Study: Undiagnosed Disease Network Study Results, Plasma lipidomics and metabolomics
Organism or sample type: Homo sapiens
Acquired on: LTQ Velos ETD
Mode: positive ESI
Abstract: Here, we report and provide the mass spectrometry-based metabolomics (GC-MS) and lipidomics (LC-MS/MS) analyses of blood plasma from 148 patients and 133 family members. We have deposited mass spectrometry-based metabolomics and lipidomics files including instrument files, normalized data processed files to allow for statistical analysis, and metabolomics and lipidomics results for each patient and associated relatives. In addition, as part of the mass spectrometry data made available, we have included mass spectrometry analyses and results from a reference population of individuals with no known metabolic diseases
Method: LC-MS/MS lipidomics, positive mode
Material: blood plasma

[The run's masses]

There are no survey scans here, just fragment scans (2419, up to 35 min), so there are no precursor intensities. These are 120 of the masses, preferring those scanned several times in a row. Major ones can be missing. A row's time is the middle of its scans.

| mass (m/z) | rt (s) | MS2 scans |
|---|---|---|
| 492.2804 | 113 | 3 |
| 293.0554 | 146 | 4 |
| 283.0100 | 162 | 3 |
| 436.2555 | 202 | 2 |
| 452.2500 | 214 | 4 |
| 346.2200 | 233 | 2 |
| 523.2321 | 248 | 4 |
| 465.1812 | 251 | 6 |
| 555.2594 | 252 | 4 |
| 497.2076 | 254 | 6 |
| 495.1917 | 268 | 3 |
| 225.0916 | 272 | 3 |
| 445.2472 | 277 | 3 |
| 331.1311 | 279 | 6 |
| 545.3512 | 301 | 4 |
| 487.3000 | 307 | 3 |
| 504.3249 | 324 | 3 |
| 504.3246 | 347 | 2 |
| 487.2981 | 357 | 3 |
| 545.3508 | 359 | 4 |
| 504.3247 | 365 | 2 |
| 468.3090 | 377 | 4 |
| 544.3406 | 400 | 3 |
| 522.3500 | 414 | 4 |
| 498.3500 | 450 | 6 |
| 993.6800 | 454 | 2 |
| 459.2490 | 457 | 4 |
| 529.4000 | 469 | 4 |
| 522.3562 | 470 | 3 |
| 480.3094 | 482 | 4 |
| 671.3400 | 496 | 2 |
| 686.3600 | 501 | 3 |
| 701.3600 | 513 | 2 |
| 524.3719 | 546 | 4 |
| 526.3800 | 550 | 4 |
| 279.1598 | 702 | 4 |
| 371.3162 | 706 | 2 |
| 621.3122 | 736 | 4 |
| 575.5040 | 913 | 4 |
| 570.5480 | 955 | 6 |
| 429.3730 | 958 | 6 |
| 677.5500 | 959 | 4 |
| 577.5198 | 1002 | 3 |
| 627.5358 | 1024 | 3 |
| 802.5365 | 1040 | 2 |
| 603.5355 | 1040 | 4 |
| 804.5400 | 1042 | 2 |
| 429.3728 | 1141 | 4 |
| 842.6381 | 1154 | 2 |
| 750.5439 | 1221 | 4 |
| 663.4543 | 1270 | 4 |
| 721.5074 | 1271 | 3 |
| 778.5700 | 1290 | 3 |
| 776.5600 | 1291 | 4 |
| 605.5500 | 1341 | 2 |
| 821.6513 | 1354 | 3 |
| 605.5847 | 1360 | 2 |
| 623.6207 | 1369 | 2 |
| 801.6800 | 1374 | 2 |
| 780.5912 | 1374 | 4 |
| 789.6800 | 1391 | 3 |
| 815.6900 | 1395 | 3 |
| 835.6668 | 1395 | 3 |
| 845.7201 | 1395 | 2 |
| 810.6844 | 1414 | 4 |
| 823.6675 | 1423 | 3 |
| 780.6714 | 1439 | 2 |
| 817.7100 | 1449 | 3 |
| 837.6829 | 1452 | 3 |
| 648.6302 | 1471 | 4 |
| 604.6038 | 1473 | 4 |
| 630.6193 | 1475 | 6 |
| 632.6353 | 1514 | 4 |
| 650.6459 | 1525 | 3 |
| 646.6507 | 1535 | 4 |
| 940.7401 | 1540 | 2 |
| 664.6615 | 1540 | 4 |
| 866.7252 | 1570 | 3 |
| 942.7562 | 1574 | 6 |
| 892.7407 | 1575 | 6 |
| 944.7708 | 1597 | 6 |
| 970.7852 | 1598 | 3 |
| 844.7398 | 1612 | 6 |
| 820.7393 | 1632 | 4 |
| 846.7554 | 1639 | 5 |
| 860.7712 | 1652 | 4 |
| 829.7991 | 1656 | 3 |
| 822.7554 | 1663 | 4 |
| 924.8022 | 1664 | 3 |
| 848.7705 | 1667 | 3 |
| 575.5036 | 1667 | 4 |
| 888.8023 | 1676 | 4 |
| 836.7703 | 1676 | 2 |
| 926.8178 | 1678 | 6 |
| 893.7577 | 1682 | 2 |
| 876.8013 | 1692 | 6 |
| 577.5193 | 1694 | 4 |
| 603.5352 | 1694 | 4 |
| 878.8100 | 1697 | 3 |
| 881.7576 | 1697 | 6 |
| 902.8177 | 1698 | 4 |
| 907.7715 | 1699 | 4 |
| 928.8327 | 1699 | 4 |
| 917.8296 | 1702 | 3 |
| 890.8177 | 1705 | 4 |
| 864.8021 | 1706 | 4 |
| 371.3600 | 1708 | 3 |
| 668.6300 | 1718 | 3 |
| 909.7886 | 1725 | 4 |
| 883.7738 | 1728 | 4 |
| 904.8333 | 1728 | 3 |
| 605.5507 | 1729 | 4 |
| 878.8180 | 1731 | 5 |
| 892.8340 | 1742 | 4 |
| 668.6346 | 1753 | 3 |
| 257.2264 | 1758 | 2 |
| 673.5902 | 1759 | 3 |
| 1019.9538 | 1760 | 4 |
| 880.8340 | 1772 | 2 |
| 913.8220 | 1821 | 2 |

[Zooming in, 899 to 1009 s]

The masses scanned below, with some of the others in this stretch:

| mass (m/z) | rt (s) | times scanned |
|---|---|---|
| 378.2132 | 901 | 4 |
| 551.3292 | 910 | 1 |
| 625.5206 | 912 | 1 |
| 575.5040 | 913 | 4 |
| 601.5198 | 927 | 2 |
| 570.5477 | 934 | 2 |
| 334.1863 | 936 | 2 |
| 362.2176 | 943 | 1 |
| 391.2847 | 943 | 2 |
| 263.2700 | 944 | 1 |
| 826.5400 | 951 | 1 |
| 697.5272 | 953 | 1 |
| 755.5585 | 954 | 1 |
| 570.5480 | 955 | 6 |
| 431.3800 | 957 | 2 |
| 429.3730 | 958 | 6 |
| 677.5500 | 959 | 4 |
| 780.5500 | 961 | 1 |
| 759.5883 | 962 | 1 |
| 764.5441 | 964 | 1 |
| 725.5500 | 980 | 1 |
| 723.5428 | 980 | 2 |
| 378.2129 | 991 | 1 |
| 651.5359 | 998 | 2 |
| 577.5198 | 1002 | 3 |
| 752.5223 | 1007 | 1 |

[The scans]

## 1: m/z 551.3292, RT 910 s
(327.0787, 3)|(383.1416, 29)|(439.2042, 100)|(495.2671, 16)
Tentatively bis(2,4-ditert-butylphenyl) phenyl phosphate, CC(C)(C)c1ccc(OP(=O)(Oc2ccccc2)Oc2ccc(C(C)(C)C)cc2C(C)(C)C)c(C(C)(C)C)c1 (C34H47O4P, [M+H]+). Class: Organic phosphoric acids and derivatives.
Assigned peaks: 383.1416 C22H24O4P+ | 439.2042 C26H32O4P+ | 495.2671 C30H40O4P+ loss of C4H8
Possible structures for C34H47O4P [M+H]+ (probability): bis(2,4-ditert-butylphenyl) phenyl phosphate, CC(C)(C)c1ccc(OP(=O)(Oc2ccccc2)Oc2ccc(C(C)(C)C)cc2C(C)(C)C)c(C(C)(C)C)c1 (0.55) | something else (0.45)

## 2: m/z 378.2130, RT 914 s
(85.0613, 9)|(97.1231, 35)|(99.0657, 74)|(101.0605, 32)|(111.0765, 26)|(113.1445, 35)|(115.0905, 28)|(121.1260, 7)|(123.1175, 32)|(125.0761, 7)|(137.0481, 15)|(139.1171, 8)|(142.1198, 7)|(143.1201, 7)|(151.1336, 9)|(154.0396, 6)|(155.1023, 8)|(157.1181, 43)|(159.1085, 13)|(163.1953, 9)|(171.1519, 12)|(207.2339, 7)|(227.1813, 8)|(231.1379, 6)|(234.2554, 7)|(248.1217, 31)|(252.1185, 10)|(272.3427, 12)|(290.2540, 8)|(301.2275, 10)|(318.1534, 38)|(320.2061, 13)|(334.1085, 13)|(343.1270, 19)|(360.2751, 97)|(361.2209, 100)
By mass alone: 123.1175 C9H15+, 101.0605 C5H9O2+.

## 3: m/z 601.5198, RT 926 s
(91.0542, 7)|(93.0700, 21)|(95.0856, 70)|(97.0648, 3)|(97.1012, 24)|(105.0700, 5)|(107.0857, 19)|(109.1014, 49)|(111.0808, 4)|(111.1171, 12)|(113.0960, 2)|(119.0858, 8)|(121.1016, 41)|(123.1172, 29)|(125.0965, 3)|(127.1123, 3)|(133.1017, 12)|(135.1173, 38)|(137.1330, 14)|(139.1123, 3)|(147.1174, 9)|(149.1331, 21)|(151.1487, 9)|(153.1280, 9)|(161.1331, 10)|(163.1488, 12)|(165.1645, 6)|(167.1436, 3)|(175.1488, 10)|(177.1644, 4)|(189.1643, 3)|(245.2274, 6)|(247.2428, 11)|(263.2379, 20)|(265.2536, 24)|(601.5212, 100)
C39H69O4+; most likely C39H70O5 as [M+H-H2O]+. No structure assigned.
Assigned peaks: 91.0542 C7H7+ | 93.0700 C7H9+ | 95.0856 C7H11+ | 97.0648 C6H9O+ | 97.1012 C7H13+ | 105.0700 C8H9+ | 107.0857 C8H11+ | 109.1014 C8H13+ | 111.0808 C7H11O+ | 111.1171 C8H15+ | 119.0858 C9H11+ | 121.1016 C9H13+ | 123.1172 C9H15+ | 125.0965 C8H13O+ | 133.1017 C10H13+ | 135.1173 C10H15+ | 137.1330 C10H17+ | 139.1123 C9H15O+ | 147.1174 C11H15+ | 149.1331 C11H17+ | 151.1487 C11H19+ | 153.1280 C10H17O+ | 161.1331 C12H17+ | 163.1488 C12H19+ | 165.1645 C12H21+ | 167.1436 C11H19O+ | 175.1488 C13H19+ | 177.1644 C13H21+ | 245.2274 C18H29+ | 247.2428 C18H31+ | 263.2379 C18H31O+ | 265.2536 C18H33O+ | 601.5212 C39H69O4+ (precursor)

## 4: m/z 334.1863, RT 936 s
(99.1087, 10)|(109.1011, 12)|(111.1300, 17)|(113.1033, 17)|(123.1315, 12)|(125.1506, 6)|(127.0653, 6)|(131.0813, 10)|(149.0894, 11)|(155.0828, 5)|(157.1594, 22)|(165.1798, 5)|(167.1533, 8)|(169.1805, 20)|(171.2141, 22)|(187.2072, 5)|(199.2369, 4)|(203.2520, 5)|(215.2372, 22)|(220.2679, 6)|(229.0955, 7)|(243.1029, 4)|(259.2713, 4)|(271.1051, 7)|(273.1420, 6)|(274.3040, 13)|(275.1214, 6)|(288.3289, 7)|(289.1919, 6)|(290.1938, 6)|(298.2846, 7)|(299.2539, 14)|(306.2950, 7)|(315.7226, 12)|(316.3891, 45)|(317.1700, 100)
Tentative composition C15H28NO7+. This scan alone may not settle the call. Much of the strong signal is not assigned to this ion.

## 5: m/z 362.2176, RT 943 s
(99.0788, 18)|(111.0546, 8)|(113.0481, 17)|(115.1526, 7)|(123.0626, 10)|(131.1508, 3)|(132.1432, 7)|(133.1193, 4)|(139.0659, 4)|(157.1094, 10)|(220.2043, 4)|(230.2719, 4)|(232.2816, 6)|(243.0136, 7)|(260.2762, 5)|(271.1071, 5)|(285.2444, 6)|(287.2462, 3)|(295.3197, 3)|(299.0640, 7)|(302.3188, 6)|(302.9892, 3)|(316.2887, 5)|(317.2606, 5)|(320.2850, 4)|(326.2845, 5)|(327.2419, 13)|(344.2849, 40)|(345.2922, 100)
Composition C17H32NO7+; not identified further. This scan alone may not settle the call. Much of the strong signal is not assigned to this ion.

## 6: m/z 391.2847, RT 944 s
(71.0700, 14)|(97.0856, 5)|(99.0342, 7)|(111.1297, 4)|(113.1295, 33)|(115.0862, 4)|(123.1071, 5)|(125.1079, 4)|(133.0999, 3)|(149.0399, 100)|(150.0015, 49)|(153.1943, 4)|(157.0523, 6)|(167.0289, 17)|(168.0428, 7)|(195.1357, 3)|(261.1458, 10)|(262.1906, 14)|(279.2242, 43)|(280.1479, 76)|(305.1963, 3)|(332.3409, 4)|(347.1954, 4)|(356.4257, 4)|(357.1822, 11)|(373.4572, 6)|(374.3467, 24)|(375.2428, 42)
Tentative composition C24H39O4+. This scan alone may not settle the call. Much of the strong signal is not assigned to this ion.

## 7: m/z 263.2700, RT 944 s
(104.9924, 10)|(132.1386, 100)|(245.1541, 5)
Tentative composition C14H35N2O2+.
Assigned peaks: 132.1386 C7H18NO+

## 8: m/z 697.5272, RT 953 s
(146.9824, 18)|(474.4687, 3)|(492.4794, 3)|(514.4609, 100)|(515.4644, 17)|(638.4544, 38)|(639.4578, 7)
[M+Na]+ of SM 32:1;O2, C37H75N2O6P.
Assigned peaks: 146.9824 C2H5NaO4P+ | 638.4544 C34H66NNaO6P+ loss of C3H9N

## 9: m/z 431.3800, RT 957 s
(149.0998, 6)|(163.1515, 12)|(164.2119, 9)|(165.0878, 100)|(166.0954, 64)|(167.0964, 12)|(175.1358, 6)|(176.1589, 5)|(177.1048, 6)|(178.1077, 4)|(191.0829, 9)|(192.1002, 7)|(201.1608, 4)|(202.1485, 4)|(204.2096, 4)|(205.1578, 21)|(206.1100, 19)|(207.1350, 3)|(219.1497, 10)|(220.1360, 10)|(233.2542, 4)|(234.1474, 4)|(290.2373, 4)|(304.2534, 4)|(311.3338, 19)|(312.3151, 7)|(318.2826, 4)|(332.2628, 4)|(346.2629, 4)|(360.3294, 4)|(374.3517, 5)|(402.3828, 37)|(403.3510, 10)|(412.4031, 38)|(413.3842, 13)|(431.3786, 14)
Tentative composition C29H49O2+. What was isolated is the M+2 isotope of that ion.

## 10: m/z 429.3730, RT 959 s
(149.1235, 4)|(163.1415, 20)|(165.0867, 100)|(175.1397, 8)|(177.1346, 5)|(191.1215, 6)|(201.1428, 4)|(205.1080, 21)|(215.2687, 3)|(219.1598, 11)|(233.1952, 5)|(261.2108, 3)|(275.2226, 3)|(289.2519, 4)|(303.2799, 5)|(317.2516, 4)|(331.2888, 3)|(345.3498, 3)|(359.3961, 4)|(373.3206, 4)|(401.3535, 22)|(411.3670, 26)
Composition C29H49O2+; not identified further. This scan alone may not settle the call. Much of the strong signal is not assigned to this ion.

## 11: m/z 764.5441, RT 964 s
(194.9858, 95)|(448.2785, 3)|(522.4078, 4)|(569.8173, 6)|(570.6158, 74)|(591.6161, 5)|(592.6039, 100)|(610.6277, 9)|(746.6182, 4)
Tentative composition C40H79NO10P+. This scan alone may not settle the call.

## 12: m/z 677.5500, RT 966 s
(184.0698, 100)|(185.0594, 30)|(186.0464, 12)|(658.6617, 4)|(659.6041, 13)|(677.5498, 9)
Likely inorganic or metal-containing ion. This scan alone may not settle the call.

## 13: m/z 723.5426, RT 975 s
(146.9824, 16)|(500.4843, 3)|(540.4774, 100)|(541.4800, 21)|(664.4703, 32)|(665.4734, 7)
A weak lead: SM 34:2;O2, C39H77N2O6P, [M+Na]+.
Assigned peaks: 146.9824 C2H5NaO4P+ | 664.4703 C36H68NNaO6P+ loss of C3H9N

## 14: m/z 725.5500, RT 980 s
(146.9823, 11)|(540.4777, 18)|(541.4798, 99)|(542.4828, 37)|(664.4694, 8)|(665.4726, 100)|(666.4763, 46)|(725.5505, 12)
Tentative composition C39H77N2NaO6P+. What was isolated is the M+2 isotope of that ion.

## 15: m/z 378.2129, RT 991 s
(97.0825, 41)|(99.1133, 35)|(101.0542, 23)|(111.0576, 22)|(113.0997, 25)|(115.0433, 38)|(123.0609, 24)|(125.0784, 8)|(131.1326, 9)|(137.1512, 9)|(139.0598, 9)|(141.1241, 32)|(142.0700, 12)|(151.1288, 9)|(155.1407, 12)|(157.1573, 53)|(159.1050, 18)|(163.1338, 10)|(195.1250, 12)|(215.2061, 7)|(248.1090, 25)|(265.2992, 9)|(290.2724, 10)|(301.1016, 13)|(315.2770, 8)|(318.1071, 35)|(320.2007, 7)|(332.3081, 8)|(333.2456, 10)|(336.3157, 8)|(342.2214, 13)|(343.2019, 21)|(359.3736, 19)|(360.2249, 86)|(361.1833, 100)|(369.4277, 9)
By mass alone: 163.1338 C8H19O3+.

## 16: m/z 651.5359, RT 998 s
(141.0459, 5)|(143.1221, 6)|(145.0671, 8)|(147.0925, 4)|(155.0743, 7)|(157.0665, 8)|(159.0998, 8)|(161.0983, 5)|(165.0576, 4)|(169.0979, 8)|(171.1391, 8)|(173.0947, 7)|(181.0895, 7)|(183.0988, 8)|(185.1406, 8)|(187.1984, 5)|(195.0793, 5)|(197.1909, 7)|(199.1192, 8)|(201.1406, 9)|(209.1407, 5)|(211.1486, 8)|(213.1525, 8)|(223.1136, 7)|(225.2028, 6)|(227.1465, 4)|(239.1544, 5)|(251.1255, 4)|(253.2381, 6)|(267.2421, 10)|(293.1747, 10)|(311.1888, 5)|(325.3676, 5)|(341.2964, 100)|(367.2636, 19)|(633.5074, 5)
Tentative composition C43H71O4+. This scan alone may not settle the call.

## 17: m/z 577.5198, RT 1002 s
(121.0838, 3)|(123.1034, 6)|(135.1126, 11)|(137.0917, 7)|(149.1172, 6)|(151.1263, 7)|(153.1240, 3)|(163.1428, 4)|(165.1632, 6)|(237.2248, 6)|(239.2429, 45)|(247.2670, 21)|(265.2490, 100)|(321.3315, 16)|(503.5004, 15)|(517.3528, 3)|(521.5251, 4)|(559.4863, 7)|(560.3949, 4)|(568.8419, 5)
Composition C37H69O4+; not identified further. This scan alone may not settle the call.

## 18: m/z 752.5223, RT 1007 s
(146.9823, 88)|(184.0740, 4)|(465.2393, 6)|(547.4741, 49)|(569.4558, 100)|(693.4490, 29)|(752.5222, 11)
C40H76NNaO8P+; most likely C40H76NO8P as [M+Na]+. No structure assigned. Class: Glycerophospholipids.
Assigned peaks: 146.9823 C2H5NaO4P+ | 465.2393 C23H39NaO6P+ | 547.4741 C35H63O4+ | 693.4490 C37H67NaO8P+ loss of C3H9N | 752.5222 C40H76NNaO8P+ (precursor)

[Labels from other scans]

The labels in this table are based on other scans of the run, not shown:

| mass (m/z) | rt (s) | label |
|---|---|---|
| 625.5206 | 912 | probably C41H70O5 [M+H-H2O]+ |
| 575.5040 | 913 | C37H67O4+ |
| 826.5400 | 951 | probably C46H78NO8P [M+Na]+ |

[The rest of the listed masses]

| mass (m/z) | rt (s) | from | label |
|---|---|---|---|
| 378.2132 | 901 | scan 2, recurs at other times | unassigned (perhaps background, or a peak's tail) |
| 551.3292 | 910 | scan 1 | tentatively bis(2,4-ditert-butylphenyl) phenyl phosphate, C34H47O4P [M+H]+, usually a lab contaminant |
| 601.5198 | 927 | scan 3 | probably C39H70O5 [M+H-H2O]+ |
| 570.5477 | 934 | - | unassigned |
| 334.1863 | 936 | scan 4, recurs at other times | tentatively C15H28NO7+ (the spectrum may be mixed) (perhaps background, or a peak's tail) |
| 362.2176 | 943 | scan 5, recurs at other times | probably C17H32NO7+ (the spectrum may be mixed) (perhaps background, or a peak's tail) |
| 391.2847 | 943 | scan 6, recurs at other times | tentatively C24H39O4+ (the spectrum may be mixed) (perhaps background, or a peak's tail) |
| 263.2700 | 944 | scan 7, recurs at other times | tentatively C14H35N2O2+ (perhaps background, or a peak's tail) |
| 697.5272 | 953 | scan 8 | SM 32:1;O2, C37H75N2O6P [M+Na]+ |
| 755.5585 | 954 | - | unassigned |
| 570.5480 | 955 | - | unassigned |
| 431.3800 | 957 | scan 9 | perhaps an isotope peak of C29H49O2+ |
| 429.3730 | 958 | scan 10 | probably C29H49O2+ (the spectrum may be mixed) |
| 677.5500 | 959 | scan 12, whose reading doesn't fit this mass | unassigned |
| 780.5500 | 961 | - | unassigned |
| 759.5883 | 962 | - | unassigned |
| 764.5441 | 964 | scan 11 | tentatively C40H79NO10P+ |
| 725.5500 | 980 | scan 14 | perhaps an isotope peak of C39H77N2NaO6P+ |
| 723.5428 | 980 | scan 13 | tentatively SM 34:2;O2, C39H77N2O6P [M+Na]+ |
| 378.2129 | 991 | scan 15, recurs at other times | unassigned (perhaps background, or a peak's tail) |
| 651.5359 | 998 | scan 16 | tentatively C43H71O4+ |
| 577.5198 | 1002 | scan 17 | probably C37H69O4+ |
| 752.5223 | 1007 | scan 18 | probably C40H76NO8P [M+Na]+ |